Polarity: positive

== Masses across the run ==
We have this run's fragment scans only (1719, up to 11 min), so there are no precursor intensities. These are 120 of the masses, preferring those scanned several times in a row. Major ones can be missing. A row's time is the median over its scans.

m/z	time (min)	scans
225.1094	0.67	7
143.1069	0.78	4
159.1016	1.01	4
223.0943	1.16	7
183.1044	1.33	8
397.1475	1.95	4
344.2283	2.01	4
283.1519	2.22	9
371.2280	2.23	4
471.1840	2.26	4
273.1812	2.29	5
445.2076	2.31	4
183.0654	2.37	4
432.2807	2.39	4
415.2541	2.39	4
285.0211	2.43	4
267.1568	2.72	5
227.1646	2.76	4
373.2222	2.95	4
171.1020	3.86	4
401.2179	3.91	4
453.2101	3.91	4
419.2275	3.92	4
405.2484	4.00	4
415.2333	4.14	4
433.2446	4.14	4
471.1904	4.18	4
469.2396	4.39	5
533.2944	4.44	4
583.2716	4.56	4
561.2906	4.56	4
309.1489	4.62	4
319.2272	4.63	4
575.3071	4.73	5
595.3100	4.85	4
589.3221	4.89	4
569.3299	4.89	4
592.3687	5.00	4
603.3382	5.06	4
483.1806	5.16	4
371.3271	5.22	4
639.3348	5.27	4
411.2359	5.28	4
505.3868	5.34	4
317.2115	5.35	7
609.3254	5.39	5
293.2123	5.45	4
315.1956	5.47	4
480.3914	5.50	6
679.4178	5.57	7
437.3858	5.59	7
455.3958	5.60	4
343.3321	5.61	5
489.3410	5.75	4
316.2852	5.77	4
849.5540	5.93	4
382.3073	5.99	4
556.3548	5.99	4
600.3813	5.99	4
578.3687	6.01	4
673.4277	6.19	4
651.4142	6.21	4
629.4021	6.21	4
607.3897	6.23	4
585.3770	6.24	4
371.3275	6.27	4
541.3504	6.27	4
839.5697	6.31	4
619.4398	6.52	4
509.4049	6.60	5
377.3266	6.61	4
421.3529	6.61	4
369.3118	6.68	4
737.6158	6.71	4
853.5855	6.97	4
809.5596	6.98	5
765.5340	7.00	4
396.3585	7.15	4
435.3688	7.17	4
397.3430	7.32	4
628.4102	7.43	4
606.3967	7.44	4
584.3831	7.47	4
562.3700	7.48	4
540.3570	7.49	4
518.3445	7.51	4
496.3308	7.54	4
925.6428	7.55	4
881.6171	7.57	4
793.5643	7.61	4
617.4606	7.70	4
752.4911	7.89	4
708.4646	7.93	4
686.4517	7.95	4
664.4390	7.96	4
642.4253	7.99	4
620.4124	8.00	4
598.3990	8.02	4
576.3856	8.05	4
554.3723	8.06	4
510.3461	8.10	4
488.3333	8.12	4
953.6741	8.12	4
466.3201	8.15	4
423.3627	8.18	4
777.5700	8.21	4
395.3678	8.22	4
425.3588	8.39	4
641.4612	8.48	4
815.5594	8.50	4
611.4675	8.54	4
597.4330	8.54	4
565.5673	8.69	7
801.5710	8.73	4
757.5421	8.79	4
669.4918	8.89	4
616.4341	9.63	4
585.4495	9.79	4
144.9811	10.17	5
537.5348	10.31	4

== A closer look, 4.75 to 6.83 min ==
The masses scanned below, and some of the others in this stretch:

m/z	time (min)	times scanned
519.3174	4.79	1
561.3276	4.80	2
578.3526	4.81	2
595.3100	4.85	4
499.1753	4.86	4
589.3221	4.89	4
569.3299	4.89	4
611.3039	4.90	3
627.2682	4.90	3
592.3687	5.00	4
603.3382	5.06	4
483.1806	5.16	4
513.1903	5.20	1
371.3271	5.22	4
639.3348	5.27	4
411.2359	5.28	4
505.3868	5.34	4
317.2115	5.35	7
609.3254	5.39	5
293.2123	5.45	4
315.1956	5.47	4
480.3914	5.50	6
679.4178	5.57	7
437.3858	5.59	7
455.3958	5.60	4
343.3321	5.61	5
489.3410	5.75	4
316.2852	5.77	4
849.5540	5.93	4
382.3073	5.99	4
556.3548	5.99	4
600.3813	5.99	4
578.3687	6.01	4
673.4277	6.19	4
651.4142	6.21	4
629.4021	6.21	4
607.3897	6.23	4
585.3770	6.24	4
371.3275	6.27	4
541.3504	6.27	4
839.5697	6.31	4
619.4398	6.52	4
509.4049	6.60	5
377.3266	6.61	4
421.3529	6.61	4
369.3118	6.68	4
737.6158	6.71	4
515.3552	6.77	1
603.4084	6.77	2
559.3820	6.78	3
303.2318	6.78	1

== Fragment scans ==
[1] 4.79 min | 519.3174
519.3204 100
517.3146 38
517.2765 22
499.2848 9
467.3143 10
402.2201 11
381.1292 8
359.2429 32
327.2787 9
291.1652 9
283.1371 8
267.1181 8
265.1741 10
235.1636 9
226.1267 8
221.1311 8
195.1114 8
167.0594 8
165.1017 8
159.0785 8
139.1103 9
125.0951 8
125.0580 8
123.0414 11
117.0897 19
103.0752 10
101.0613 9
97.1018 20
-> Low-mass fragments fit 97.1018 C7H13+.

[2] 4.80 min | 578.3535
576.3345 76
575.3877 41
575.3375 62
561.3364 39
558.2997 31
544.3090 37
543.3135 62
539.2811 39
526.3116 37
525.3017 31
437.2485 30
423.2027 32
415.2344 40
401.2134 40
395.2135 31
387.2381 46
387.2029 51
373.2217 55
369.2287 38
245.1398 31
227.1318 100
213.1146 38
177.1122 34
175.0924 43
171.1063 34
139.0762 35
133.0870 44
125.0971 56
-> Composition C28H52NO11+; not identified further. A better scan would help confirm this.

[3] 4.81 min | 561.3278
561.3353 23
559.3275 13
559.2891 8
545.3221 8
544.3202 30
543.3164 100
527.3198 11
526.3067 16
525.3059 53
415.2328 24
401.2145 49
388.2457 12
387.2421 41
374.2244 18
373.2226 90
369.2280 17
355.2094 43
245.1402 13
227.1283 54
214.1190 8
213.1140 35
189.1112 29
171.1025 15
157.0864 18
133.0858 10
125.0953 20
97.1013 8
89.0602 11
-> Tentative composition C28H49O11+.
Fragment ions: 543.3164 C28H47O10+ (H2O lost) | 525.3059 C28H45O9+ (2 H2O lost) | 415.2328 C21H35O8+ (C7H14O3 lost) | 373.2226 C19H33O7+ (C9H16O4 lost) | 369.2280 C20H33O6+ (C8H16O5 lost) | 227.1283 C12H19O4+ | 171.1025 C9H15O3+ | 157.0864 C8H13O3+ | 125.0953 C8H13O+ | 97.1013 C7H13+ | 89.0602 C4H9O2+

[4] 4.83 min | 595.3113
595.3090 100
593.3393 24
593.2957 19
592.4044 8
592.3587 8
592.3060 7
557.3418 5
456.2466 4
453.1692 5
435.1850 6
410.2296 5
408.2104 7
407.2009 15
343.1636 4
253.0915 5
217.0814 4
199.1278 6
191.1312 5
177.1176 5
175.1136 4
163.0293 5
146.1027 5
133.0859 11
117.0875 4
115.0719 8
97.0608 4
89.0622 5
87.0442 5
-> Low-mass fragments fit 87.0442 C4H7O2+.

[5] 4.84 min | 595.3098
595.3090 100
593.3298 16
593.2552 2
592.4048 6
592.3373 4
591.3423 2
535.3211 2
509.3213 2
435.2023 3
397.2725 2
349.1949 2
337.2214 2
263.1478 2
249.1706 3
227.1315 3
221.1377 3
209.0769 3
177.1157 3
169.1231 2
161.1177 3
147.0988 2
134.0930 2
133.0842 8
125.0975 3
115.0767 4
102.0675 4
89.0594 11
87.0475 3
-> Tentative composition C29H48NaO11+. Another ion of the same compound would help confirm this.

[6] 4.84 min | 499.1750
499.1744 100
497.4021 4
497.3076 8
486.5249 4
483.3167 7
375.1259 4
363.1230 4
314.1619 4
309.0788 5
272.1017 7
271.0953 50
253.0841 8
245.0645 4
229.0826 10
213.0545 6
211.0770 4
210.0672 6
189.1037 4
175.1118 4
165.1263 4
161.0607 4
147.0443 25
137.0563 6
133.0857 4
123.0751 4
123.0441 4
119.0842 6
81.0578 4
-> Tentative composition C30H27O7+.

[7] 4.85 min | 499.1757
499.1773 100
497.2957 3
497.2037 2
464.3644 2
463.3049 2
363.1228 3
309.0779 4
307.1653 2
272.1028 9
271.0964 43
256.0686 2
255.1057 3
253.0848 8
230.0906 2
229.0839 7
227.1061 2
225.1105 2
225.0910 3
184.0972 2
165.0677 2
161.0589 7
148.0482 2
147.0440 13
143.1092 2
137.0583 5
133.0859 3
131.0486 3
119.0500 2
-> Tentative composition C30H27O7+. A better scan would help confirm this. (p = 0.81).
Fragment ions: 499.1773 C30H27O7+ (precursor) | 363.1228 C22H19O5+ (C8H8O2 lost) | 271.0964 C16H15O4+ | 227.1061 C15H15O2+ | 225.0910 C15H13O2+ | 161.0589 C10H9O2+ | 147.0440 C9H7O2+ | 131.0486 C9H7O+ | 119.0500 C8H7O+

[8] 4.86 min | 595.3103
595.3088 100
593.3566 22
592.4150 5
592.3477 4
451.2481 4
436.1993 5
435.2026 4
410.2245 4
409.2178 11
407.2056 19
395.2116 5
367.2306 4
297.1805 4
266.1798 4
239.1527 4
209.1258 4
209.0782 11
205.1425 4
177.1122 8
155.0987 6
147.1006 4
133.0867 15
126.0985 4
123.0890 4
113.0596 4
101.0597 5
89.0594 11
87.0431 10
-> Tentative composition C29H48NaO11+. Another ion of the same compound would help confirm this.

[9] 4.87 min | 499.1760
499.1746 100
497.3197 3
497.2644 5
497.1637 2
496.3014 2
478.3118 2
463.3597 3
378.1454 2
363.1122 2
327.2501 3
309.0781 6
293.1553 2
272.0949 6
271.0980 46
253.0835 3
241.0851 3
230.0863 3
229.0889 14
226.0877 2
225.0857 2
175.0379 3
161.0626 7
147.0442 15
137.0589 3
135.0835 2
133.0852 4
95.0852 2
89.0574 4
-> Tentative composition C30H27O7+. A better scan would help confirm this. (p = 0.81).
Fragment ions: 499.1746 C30H27O7+ (precursor) | 271.0980 C16H15O4+ | 241.0851 C15H13O3+ | 147.0442 C9H7O2+ | 137.0589 C8H9O2+ | 95.0852 C7H11+

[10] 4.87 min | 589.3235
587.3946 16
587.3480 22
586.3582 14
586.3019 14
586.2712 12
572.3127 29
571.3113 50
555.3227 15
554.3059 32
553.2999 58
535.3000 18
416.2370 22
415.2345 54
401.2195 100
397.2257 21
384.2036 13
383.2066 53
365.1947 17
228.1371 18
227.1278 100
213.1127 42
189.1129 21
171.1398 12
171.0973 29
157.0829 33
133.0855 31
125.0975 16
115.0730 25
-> Composition C29H49O12+; not identified further.

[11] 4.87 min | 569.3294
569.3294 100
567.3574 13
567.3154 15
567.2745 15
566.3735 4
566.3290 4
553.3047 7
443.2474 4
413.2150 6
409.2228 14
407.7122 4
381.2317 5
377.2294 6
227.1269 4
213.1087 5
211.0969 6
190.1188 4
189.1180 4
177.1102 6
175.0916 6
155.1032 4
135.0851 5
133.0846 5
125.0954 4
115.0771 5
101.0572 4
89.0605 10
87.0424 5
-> Tentative composition C30H49O10+. A better scan would help confirm this.

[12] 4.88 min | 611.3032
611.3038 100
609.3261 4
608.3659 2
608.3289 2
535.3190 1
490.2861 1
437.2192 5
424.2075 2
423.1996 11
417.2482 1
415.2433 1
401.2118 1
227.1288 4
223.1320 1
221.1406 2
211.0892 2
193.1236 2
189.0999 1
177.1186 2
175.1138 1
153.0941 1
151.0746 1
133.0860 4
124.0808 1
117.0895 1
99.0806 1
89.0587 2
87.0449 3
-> Tentative composition C29H48NaO12+.
Fragment ions: 611.3038 C29H48NaO12+ (precursor) | 437.2192 C23H33O8+ | 424.2075 C20H33NaO8+• | 423.1996 C20H32NaO8+ (C9H16O4 lost) | 227.1288 C12H19O4+ | 223.1320 C13H19O3+ | 151.0746 C9H11O2+ | 99.0806 C6H11O+ | 87.0449 C4H7O2+

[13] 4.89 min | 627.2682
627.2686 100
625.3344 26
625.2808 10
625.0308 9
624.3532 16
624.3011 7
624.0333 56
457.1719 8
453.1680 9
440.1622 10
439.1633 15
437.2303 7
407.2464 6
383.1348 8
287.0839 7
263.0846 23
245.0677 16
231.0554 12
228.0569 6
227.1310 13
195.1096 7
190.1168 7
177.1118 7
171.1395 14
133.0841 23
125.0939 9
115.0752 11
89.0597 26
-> Tentative composition C36H39N2O8+. Another ion of the same compound would help confirm this.

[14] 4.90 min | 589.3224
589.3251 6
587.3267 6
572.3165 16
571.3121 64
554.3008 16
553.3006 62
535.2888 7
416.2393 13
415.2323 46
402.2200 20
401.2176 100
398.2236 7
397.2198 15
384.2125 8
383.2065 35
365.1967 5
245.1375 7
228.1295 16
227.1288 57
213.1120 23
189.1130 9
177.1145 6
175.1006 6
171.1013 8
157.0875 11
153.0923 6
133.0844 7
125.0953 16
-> Tentative composition C29H49O12+.
Fragment ions: 589.3251 C29H49O12+ (precursor) | 571.3121 C29H47O11+ (H2O lost) | 553.3006 C29H45O10+ (2 H2O lost) | 535.2888 C29H43O9+ (3 H2O lost) | 416.2393 C21H36O8+• | 415.2323 C21H35O8+ (C8H14O4 lost) | 401.2176 C20H33O8+ (C9H16O4 lost) | 383.2065 C20H31O7+ | 365.1967 C20H29O6+ | 245.1375 C12H21O5+ | 227.1288 C12H19O4+ | 213.1120 C11H17O4+ | 189.1130 C9H17O4+ | 171.1013 C9H15O3+ | 125.0953 C8H13O+

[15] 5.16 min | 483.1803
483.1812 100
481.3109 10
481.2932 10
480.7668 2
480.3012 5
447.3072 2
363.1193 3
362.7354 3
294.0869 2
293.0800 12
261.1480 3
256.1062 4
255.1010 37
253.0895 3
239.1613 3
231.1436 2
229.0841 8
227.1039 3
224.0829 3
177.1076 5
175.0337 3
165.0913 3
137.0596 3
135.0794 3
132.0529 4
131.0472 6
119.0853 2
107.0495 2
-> Low-mass fragments fit 119.0853 C9H11+, 107.0495 C7H7O+.

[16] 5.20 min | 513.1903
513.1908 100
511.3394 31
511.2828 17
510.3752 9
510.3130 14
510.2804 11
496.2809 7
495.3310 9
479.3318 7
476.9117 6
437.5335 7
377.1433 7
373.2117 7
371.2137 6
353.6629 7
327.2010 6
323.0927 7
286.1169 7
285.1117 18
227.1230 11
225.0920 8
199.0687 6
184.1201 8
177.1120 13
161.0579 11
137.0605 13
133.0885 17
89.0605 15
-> Low-mass fragments fit 137.0605 C8H9O2+, 89.0605 C4H9O2+.

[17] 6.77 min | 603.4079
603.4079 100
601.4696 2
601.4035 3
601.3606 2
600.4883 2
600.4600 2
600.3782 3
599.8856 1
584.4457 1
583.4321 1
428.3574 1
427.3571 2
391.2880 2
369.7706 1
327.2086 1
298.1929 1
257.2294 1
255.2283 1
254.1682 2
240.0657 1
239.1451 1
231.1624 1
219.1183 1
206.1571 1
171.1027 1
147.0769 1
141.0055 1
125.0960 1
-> Tentative composition C30H60NaO10+. Another ion of the same compound would help confirm this.

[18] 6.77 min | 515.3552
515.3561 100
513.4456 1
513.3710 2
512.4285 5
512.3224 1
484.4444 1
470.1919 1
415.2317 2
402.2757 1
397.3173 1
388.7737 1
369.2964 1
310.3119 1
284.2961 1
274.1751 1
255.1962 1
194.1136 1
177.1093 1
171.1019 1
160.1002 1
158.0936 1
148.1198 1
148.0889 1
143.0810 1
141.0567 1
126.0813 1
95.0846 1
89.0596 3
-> Tentative composition C26H52NaO8+. A better scan would help confirm this.

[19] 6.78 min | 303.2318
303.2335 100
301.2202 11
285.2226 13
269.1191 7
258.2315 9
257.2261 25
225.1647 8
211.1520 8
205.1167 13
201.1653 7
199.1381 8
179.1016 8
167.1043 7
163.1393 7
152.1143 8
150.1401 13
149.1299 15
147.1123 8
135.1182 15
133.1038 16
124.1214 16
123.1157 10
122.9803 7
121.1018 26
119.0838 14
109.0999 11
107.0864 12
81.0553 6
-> Composition C20H31O2+; not identified further.

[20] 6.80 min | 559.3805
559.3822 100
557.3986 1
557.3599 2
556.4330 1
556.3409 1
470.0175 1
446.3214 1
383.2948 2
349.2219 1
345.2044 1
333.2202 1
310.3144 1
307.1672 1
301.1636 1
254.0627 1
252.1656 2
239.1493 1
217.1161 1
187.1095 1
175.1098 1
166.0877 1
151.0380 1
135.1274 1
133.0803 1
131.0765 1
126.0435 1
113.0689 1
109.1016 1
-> Tentative composition C28H56NaO9+. A better scan would help confirm this.

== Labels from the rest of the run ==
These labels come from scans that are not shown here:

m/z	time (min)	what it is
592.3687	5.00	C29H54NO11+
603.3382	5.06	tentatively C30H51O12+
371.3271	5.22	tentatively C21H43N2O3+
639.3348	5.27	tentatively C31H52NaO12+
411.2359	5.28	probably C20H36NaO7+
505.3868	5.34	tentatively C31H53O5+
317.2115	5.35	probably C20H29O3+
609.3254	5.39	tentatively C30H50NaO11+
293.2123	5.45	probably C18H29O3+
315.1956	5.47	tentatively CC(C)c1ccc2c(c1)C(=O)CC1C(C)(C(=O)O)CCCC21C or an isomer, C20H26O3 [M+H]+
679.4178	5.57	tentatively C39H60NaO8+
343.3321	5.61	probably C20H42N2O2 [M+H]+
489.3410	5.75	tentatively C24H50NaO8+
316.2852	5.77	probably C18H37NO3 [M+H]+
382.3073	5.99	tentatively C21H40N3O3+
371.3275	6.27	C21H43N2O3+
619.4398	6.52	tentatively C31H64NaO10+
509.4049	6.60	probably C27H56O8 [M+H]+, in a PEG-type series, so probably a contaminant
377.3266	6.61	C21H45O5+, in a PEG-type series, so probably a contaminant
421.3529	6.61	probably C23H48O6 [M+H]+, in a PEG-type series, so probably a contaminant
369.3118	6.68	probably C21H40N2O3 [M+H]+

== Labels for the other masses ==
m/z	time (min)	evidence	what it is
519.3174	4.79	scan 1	unknown
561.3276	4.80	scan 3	tentatively C28H49O11+
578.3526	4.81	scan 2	probably C28H52NO11+
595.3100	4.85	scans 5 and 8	tentatively C29H48NaO11+
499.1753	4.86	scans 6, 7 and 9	tentatively C30H27O7+
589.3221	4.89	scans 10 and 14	probably C29H49O12+
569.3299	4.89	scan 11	tentatively C30H49O10+
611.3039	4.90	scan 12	tentatively C29H48NaO12+
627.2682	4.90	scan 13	tentatively C36H39N2O8+
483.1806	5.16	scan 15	unknown
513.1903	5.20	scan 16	unknown
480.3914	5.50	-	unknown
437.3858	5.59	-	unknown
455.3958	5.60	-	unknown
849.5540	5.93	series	probably an ethoxylated polymer, in a series 44.026 Da apart in neutral mass
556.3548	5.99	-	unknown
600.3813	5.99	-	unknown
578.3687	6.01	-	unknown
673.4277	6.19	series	probably an ethoxylated polymer, in a series 44.026 Da apart in neutral mass
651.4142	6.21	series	probably an ethoxylated polymer, in a series 44.026 Da apart in neutral mass
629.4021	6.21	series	probably an ethoxylated polymer, in a series 44.026 Da apart in neutral mass
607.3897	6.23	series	probably an ethoxylated polymer, in a series 44.026 Da apart in neutral mass
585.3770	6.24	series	probably an ethoxylated polymer, in a series 44.026 Da apart in neutral mass
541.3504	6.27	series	probably an ethoxylated polymer, in a series 44.026 Da apart in neutral mass
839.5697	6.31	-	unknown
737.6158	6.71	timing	probably [2M+H]+ of the molecule that gives 369.3118 (C21H40N2O3)
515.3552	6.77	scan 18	tentatively C26H52NaO8+
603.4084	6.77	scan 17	tentatively C30H60NaO10+
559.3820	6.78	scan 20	tentatively C28H56NaO9+
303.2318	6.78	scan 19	probably C20H31O2+

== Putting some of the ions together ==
- At 6.68 min, 2 masses probably come from one molecule, C21H40N2O3: 369.3118 [M+H]+ and 737.6158 [2M+H]+.